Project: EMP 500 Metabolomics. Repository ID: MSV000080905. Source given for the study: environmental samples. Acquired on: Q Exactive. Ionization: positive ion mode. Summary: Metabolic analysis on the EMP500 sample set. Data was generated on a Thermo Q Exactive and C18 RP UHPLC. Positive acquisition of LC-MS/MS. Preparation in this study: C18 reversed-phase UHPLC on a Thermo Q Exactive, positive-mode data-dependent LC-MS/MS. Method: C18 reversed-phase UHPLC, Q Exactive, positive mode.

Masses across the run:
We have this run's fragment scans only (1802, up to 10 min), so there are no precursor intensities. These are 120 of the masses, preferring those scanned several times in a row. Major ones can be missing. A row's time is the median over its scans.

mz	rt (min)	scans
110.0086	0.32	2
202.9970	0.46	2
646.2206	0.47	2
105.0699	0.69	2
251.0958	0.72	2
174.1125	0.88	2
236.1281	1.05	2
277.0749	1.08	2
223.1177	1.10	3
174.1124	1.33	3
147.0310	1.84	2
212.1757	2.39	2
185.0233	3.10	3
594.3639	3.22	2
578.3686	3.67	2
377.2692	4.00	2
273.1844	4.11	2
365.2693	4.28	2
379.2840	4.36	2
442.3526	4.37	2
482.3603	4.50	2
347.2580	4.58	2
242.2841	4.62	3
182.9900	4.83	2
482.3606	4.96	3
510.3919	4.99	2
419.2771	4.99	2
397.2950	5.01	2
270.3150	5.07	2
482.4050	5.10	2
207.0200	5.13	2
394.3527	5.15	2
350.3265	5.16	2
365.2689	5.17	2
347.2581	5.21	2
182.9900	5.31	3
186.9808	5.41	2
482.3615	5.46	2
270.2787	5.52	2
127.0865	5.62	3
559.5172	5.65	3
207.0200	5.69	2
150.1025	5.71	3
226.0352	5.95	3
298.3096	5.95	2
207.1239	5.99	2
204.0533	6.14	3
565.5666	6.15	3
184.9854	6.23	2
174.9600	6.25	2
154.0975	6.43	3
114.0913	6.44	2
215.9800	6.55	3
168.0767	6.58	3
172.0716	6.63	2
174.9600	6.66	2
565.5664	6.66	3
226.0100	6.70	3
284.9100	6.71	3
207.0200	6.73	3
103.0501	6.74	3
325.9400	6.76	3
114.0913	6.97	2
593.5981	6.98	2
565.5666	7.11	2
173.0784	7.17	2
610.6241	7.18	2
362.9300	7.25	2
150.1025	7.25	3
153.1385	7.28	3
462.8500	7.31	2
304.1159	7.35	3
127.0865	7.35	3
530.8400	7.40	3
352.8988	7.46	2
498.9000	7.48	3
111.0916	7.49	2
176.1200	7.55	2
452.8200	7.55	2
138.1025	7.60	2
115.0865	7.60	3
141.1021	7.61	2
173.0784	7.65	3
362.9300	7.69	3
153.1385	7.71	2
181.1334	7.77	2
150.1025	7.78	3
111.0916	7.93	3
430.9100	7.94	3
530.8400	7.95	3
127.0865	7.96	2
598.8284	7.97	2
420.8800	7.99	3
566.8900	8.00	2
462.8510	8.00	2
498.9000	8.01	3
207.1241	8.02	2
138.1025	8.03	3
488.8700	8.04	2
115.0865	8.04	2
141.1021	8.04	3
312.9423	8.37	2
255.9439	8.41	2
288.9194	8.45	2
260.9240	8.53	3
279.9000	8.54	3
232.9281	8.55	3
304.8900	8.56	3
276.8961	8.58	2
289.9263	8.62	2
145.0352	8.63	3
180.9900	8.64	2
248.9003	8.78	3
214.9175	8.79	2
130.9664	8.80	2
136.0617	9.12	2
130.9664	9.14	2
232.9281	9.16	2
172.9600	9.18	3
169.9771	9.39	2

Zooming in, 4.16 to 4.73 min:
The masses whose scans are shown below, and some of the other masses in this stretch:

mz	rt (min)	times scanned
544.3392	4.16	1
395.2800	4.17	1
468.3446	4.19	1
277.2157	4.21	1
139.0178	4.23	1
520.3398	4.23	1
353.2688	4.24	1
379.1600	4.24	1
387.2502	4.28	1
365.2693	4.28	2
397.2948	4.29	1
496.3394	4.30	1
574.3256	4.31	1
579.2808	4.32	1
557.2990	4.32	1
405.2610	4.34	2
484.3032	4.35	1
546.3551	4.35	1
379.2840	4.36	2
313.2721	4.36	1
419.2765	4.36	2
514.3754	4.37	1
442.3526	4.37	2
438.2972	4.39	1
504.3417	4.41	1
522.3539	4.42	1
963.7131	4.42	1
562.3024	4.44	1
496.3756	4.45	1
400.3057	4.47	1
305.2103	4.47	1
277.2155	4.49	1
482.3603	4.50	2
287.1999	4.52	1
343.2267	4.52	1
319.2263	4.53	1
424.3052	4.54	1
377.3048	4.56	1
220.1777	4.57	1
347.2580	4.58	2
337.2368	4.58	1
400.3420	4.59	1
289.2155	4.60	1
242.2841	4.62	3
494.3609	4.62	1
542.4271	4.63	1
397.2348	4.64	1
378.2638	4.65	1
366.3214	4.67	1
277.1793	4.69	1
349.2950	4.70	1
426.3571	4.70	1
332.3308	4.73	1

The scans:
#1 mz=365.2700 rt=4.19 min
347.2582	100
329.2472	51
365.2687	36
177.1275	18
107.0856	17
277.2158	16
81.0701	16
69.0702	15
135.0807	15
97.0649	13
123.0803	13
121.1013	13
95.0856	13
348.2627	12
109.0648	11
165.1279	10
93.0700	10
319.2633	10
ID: Likely formula C22H36O4 ([M+H]+, ion C22H37O4+). Estimated probability 0.79.
Peaks: 69.0702: C5H9+; 81.0701: C6H9+; 93.0700: C7H9+; 95.0856: C7H11+; 97.0649: C6H9O+; 107.0856: C8H11+; 109.0648: C7H9O+; 121.1013: C9H13+; 123.0803: C8H11O+; 135.0807: C9H11O+; 165.1279: C11H17O+; 177.1275: C12H17O+; 277.2158: C18H29O2+ (loss of C4H8O2); 319.2633: C21H35O2+ (loss of CH2O2); 329.2472: C22H33O2+ (loss of 2 H2O); 347.2582: C22H35O3+ (loss of H2O); 365.2687: precursor

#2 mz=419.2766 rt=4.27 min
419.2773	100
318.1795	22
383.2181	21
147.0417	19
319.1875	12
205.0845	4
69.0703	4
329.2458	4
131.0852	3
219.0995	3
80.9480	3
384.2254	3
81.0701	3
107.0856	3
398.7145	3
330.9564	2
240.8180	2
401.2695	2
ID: Ion formula probably C23H40NaO5+. Estimated probability 0.59.
Peaks: 69.0703: C5H9+; 81.0701: C6H9+; 107.0856: C8H11+; 131.0852: C10H11+; 147.0417: C7H8NaO2+; 205.0845: C10H14NaO3+; 219.0995: C11H16NaO3+; 318.1795: C17H27NaO4+•; 319.1875: C17H28NaO4+; 419.2773: precursor
Candidates for C23H40O5 [M+Na]+, with the chance of each: Pimilprost, CCCCC(C)CC(O)C=CC1C(O)CC2CC(CCOCC(=O)OC)CC21: 0.36; none of these: 0.64

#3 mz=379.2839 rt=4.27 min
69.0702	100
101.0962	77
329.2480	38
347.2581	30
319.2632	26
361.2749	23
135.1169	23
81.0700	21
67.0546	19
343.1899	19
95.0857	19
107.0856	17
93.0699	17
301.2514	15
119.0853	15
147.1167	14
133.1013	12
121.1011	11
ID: Ion formula C23H39O4+; adduct and structure open. Estimated probability 1.00.
Peaks: 67.0546: C5H7+; 69.0702: C5H9+; 81.0700: C6H9+; 93.0699: C7H9+; 95.0857: C7H11+; 101.0962: C6H13O+; 107.0856: C8H11+; 119.0853: C9H11+; 121.1011: C9H13+; 133.1013: C10H13+; 135.1169: C10H15+; 147.1167: C11H15+; 301.2514: C21H33O+ (loss of C2H6O3); 319.2632: C21H35O2+ (loss of C2H4O2); 329.2480: C22H33O2+; 347.2581: C22H35O3+ (loss of CH4O); 361.2749: C23H37O3+ (loss of H2O)

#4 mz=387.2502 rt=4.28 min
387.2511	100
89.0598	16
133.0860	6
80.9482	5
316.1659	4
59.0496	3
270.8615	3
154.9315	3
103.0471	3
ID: Elutes with scan 1, and the two masses fit one molecule, C22H36O4, as [M+H]+ there and [M+Na]+ here. That would make the ion C22H36NaO4+.
Peaks: 59.0496: C3H7O+; 316.1659: C17H25NaO4+•; 387.2511: precursor

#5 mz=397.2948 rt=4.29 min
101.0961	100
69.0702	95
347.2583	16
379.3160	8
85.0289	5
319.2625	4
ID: Likely formula C23H40O5 ([M+H]+, ion C23H41O5+). Estimated probability 0.78.
Peaks: 69.0702: C5H9+; 85.0289: C4H5O2+; 101.0961: C6H13O+; 347.2583: C22H35O3+

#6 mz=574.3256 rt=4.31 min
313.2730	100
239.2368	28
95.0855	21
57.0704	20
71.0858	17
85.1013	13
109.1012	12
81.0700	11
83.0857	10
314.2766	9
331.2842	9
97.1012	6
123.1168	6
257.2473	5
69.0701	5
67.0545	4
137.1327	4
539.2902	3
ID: Tentatively the lipid SQMG 16:0 (C25H48O11S, [M+NH4]+). Estimated probability 0.58.
Peaks: 57.0704: C4H9+; 67.0545: C5H7+; 69.0701: C5H9+; 71.0858: C5H11+; 81.0700: C6H9+; 83.0857: C6H11+; 85.1013: C6H13+; 95.0855: C7H11+; 97.1012: C7H13+; 109.1012: C8H13+; 123.1168: C9H15+; 137.1327: C10H17+; 239.2368: C16H31O+; 257.2473: C16H33O2+; 313.2730: C19H37O3+; 331.2842: C19H39O4+

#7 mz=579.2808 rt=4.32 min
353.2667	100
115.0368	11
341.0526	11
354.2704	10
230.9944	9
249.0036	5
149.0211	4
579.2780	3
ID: Comes out with scan 6, and together they fit one molecule, C25H48O11S, as [M+NH4]+ there and [M+Na]+ here. Probably SQMG 16:0, C25H48O11S, as [M+Na]+. Estimated probability 0.74.
Peaks: 115.0368: C3H8NaO3+; 230.9944: C6H8NaO6S+; 353.2667: C19H38NaO4+; 579.2780: precursor

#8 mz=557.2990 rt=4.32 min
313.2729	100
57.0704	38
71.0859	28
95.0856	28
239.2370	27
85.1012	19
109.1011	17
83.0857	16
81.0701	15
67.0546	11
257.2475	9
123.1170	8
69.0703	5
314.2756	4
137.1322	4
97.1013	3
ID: Appears at about the same time as scan 7, and the two masses fit one molecule, C25H48O11S, as [M+Na]+ there and [M+H]+ here. Probably SQMG 16:0, C25H48O11S, as [M+H]+. Estimated probability 0.73.
Peaks: 57.0704: C4H9+; 67.0546: C5H7+; 69.0703: C5H9+; 71.0859: C5H11+; 81.0701: C6H9+; 83.0857: C6H11+; 85.1012: C6H13+; 95.0856: C7H11+; 109.1011: C8H13+; 123.1170: C9H15+; 137.1322: C10H17+; 239.2370: C16H31O+; 257.2475: C16H33O2+; 313.2729: C19H37O3+

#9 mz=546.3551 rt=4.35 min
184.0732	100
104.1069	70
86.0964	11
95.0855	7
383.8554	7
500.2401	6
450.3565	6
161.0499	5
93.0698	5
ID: LPC 20:3, C28H52NO7P, [M+H]+; lysophosphatidylcholine by its class-specific fragments.
Peaks: 86.0964: C5H12N+; 93.0698: C7H9+; 95.0855: C7H11+; 104.1069: C5H14NO+; 184.0732: C5H15NO4P+; 450.3565: C27H48NO4+ (loss of CH5O3P)

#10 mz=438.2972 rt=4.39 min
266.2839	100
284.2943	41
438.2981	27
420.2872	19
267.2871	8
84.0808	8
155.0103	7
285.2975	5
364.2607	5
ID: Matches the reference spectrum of LPE O-16:1: C21H44NO6P, ion [M+H]+.
Peaks: 84.0808: C5H10N+; 155.0103: C3H8O5P+; 266.2839: C18H36N+; 284.2943: C18H38NO+; 364.2607: C18H39NO4P+ (loss of C3H6O2); 420.2872: C21H43NO5P+ (loss of H2O); 438.2981: precursor

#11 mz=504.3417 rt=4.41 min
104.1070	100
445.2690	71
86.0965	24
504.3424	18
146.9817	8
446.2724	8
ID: Ion formula C24H52NNaO6P+; adduct and structure open. Estimated probability 1.00.
Peaks: 86.0965: C5H12N+; 104.1070: C5H14NO+; 146.9817: C2H5NaO4P+; 445.2690: C21H43NaO6P+ (loss of C3H9N); 504.3424: precursor

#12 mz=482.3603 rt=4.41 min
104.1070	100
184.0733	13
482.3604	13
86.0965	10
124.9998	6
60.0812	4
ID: Lipid LPC O-16:0 (C24H52NO6P, [M+H]+), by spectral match.
Peaks: 60.0812: C3H10N+; 86.0965: C5H12N+; 104.1070: C5H14NO+; 124.9998: C2H6O4P+; 184.0733: C5H15NO4P+; 482.3604: precursor

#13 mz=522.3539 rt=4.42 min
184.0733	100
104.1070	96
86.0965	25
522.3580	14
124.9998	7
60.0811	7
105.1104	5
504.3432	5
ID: [M+H]+ of LPC 18:1, C26H52NO7P (rule-based lipid annotation).
Peaks: 60.0811: C3H10N+; 86.0965: C5H12N+; 104.1070: C5H14NO+; 124.9998: C2H6O4P+; 184.0733: C5H15NO4P+; 504.3432: C26H51NO6P+ (loss of H2O); 522.3580: precursor

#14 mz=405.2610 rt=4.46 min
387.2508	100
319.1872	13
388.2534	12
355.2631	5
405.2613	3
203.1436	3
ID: Likely formula C22H38O5 ([M+Na]+, ion C22H38NaO5+). Estimated probability 0.97.
Peaks: 319.1872: C17H28NaO4+ (loss of C5H10O); 387.2508: C22H36NaO4+ (loss of H2O); 405.2613: precursor

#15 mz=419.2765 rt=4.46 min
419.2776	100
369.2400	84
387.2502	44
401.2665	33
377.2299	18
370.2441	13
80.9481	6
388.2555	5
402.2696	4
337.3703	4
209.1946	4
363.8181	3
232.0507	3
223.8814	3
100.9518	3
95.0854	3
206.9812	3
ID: Appears at about the same time as scan 5, and the two masses fit one molecule, C23H40O5, as [M+H]+ there and [M+Na]+ here. The ion is then C23H40NaO5+.
Peaks: 377.2299: C20H34NaO5+ (loss of C3H6); 387.2502: C22H36NaO4+ (loss of CH4O); 401.2665: C23H38NaO4+ (loss of H2O); 419.2776: precursor
Candidates for C23H40O5 [M+Na]+, with the chance of each: CCCCCCCCC(C)C(O)=CC(C)CCC=C(C(=O)OC)C(O)C(C)=O: 0.25; CCCCC(C)CC(O)C=CC1C(O)CC(=O)C1CCCCCCC(=O)OC: 0.05; CCCCC(C)(O)CC=CC1CCC(=O)C1CCCCCCC(=O)C(O)OC: 0.04; none of these: 0.66

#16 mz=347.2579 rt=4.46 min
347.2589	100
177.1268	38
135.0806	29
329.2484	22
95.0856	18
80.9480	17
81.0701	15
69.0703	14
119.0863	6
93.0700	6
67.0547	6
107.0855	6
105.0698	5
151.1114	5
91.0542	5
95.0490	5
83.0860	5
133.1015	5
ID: Ion formula C22H35O3+; adduct and structure open. Estimated probability 1.00.
Peaks: 67.0547: C5H7+; 69.0703: C5H9+; 81.0701: C6H9+; 83.0860: C6H11+; 91.0542: C7H7+; 93.0700: C7H9+; 95.0490: C6H7O+; 95.0856: C7H11+; 105.0698: C8H9+; 107.0855: C8H11+; 119.0863: C9H11+; 133.1015: C10H13+; 135.0806: C9H11O+; 151.1114: C10H15O+; 177.1268: C12H17O+; 329.2484: C22H33O2+ (loss of H2O); 347.2589: precursor

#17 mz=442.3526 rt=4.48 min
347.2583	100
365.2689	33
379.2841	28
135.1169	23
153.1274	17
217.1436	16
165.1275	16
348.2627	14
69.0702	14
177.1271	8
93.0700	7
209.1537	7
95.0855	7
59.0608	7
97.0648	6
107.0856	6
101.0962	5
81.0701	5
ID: Likely formula C25H44O5 ([M+NH4]+, ion C25H48NO5+). Estimated probability 0.91.
Peaks: 69.0702: C5H9+; 81.0701: C6H9+; 93.0700: C7H9+; 95.0855: C7H11+; 97.0648: C6H9O+; 101.0962: C6H13O+; 107.0856: C8H11+; 135.1169: C10H15+; 153.1274: C10H17O+; 165.1275: C11H17O+; 177.1271: C12H17O+; 209.1537: C13H21O2+; 217.1436: C11H21O4+; 347.2583: C22H35O3+; 365.2689: C22H37O4+; 379.2841: C23H39O4+

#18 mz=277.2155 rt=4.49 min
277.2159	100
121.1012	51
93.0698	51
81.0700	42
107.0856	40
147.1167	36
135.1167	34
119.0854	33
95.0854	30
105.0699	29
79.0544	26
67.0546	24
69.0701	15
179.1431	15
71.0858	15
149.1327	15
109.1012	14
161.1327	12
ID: Ion formula C18H29O2+; adduct and structure open. Estimated probability 1.00.
Peaks: 67.0546: C5H7+; 69.0701: C5H9+; 71.0858: C5H11+; 79.0544: C6H7+; 81.0700: C6H9+; 93.0698: C7H9+; 95.0854: C7H11+; 105.0699: C8H9+; 107.0856: C8H11+; 109.1012: C8H13+; 119.0854: C9H11+; 121.1012: C9H13+; 135.1167: C10H15+; 147.1167: C11H15+; 149.1327: C11H17+; 161.1327: C12H17+; 179.1431: C12H19O+ (loss of C6H10O); 277.2159: precursor

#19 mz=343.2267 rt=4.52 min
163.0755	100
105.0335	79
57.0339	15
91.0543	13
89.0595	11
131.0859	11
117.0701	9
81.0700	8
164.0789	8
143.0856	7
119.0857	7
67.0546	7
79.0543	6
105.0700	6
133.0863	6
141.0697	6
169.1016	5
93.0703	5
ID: Ion formula C22H31O3+; adduct and structure open. Estimated probability 0.99.
Peaks: 57.0339: C3H5O+; 67.0546: C5H7+; 79.0543: C6H7+; 81.0700: C6H9+; 91.0543: C7H7+; 93.0703: C7H9+; 105.0335: C7H5O+; 105.0700: C8H9+; 117.0701: C9H9+; 119.0857: C9H11+; 131.0859: C10H11+; 141.0697: C11H9+; 143.0856: C11H11+; 163.0755: C10H11O2+; 169.1016: C13H13+

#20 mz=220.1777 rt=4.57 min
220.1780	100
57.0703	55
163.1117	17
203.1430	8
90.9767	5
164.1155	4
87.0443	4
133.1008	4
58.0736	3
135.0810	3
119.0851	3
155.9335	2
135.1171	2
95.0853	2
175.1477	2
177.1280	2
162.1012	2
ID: Likely formula C15H22O ([M+H]+, ion C15H23O+). The selected precursor is its M+1 isotope peak. Estimated probability 0.88.

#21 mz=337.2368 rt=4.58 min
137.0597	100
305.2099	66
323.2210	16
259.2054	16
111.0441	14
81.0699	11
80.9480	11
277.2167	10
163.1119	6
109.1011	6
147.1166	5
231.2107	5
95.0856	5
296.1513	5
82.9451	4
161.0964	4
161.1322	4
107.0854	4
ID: Likely formula C20H32O4 ([M+H]+, ion C20H33O4+). Estimated probability 0.88.
Peaks: 81.0699: C6H9+; 95.0856: C7H11+; 109.1011: C8H13+; 111.0441: C6H7O2+; 137.0597: C8H9O2+; 147.1166: C11H15+; 161.0964: C11H13O+; 163.1119: C11H15O+; 231.2107: C17H27+; 259.2054: C18H27O+ (loss of C2H6O3); 277.2167: C18H29O2+ (loss of C2H4O2); 305.2099: C19H29O3+ (loss of CH4O); 323.2210: C19H31O4+ (loss of CH2)

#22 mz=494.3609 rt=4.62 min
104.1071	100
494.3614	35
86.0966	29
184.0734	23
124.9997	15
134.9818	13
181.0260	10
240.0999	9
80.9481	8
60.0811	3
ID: Lipid LPC O-17:1 (C25H52NO6P, [M+H]+); chains and positions are not fixed. Estimated probability 0.95.
Peaks: 86.0966: C5H12N+; 104.1071: C5H14NO+; 124.9997: C2H6O4P+; 181.0260: C5H10O5P+; 184.0734: C5H15NO4P+; 240.0999: C8H19NO5P+; 494.3614: precursor

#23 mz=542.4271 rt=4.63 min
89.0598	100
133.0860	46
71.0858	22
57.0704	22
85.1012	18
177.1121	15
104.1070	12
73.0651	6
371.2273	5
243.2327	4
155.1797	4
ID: Ion formula C27H60NO9+; adduct and structure open. Estimated probability 1.00.
Peaks: 57.0704: C4H9+; 71.0858: C5H11+; 73.0651: C4H9O+; 85.1012: C6H13+; 89.0598: C4H9O2+; 133.0860: C6H13O3+; 155.1797: C11H23+; 177.1121: C8H17O4+; 243.2327: C15H31O2+; 371.2273: C16H35O9+

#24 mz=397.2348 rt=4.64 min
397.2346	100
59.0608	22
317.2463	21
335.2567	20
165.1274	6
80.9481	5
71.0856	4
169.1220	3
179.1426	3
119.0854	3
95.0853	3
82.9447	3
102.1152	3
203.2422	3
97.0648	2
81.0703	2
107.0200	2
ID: Ion formula probably C23H34NaO4+. This scan alone may not settle the call.

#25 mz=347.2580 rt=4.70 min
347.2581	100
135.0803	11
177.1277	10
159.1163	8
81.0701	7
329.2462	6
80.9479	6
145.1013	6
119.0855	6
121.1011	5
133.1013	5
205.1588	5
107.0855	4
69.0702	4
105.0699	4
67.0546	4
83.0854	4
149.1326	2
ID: Likely formula C22H34O3 ([M+H]+, ion C22H35O3+). Estimated probability 0.75.
Peaks: 67.0546: C5H7+; 69.0702: C5H9+; 81.0701: C6H9+; 83.0854: C6H11+; 105.0699: C8H9+; 107.0855: C8H11+; 119.0855: C9H11+; 121.1011: C9H13+; 133.1013: C10H13+; 135.0803: C9H11O+; 145.1013: C11H13+; 149.1326: C11H17+; 159.1163: C12H15+; 177.1277: C12H17O+; 205.1588: C14H21O+; 329.2462: C22H33O2+ (loss of H2O); 347.2581: precursor
Candidates for C22H34O3 [M+H]+, with the chance of each: CCCC=Cc1oc(C=CCCCCCCCCC(=O)O)c(C)c1C (in silico): 0.17; none of these: 0.83

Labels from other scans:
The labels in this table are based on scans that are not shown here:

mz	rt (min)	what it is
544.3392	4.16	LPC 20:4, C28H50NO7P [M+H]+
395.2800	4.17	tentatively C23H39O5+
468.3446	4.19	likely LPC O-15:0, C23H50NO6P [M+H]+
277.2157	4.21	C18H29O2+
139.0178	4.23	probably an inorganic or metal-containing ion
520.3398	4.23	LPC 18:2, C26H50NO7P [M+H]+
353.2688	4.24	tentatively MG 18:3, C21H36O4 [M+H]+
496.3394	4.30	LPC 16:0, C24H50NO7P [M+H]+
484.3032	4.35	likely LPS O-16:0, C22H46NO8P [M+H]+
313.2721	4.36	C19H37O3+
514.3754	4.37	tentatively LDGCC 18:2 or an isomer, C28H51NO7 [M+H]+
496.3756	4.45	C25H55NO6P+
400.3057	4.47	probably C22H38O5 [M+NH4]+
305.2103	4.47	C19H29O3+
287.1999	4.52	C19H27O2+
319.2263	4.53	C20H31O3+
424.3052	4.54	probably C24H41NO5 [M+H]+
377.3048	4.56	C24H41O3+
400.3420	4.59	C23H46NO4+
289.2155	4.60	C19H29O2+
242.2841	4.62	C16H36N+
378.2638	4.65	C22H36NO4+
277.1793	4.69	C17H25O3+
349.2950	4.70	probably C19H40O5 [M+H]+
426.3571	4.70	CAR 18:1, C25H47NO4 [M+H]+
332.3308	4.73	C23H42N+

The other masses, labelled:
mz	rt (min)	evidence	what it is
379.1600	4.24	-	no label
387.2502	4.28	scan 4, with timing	probably [M+Na]+ of the molecule that gives 365.2693 (C22H36O4)
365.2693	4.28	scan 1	probably C22H36O4 [M+H]+
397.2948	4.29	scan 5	probably C23H40O5 [M+H]+
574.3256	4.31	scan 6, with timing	probably [M+NH4]+ of the molecule that gives 557.2990 (likely SQMG 16:0)
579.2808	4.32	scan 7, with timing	probably [M+Na]+ of the molecule that gives 557.2990 (likely SQMG 16:0)
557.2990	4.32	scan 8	likely SQMG 16:0, C25H48O11S [M+H]+
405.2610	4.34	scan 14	probably C22H38O5 [M+Na]+
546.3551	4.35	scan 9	LPC 20:3, C28H52NO7P [M+H]+
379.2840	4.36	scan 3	C23H39O4+
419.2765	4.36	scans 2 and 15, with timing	probably [M+Na]+ of the molecule that gives 397.2948 (C23H40O5)
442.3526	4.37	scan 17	probably C25H44O5 [M+NH4]+
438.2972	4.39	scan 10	putatively LPE O-16:1, C21H44NO6P [M+H]+
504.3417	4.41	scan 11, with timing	C24H52NNaO6P+, though it may just be [M+H-H2O]+ of the molecule that gives 522.3539 (LPC 18:1)
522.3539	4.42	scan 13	LPC 18:1, C26H52NO7P [M+H]+
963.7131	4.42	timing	probably [2M+H]+ of the molecule that gives 482.3603 (putatively LPC O-16:0)
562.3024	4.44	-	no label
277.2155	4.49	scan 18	C18H29O2+
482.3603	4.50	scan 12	putatively LPC O-16:0, C24H52NO6P [M+H]+
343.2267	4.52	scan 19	C22H31O3+
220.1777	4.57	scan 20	perhaps an isotope peak of C15H23O+
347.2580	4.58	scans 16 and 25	probably C22H34O3 [M+H]+
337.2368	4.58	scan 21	probably C20H32O4 [M+H]+
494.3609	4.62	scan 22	LPC O-17:1, C25H52NO6P [M+H]+
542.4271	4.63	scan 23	C27H60NO9+
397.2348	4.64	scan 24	tentatively C23H34NaO4+
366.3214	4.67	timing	probably [M+NH4]+ of the molecule that gives 349.2950 (C19H40O5)

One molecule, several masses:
- At 4.28 min, 2 masses probably come from one molecule, C22H36O4: 365.2693 [M+H]+ and 387.2502 [M+Na]+.
- At 4.29 min, 2 masses probably come from one molecule, C23H40O5: 397.2948 [M+H]+ and 419.2765 [M+Na]+.
- At 4.32 min, 3 masses probably come from one molecule, likely SQMG 16:0 (C25H48O11S): 557.2990 [M+H]+, 579.2808 [M+Na]+ and 574.3256 [M+NH4]+.
- At 4.50 min, 2 masses probably come from one molecule, putatively LPC O-16:0 (C24H52NO6P): 482.3603 [M+H]+ and 963.7131 [2M+H]+.
- At 4.70 min, 2 masses probably come from one molecule, C19H40O5: 349.2950 [M+H]+ and 366.3214 [M+NH4]+.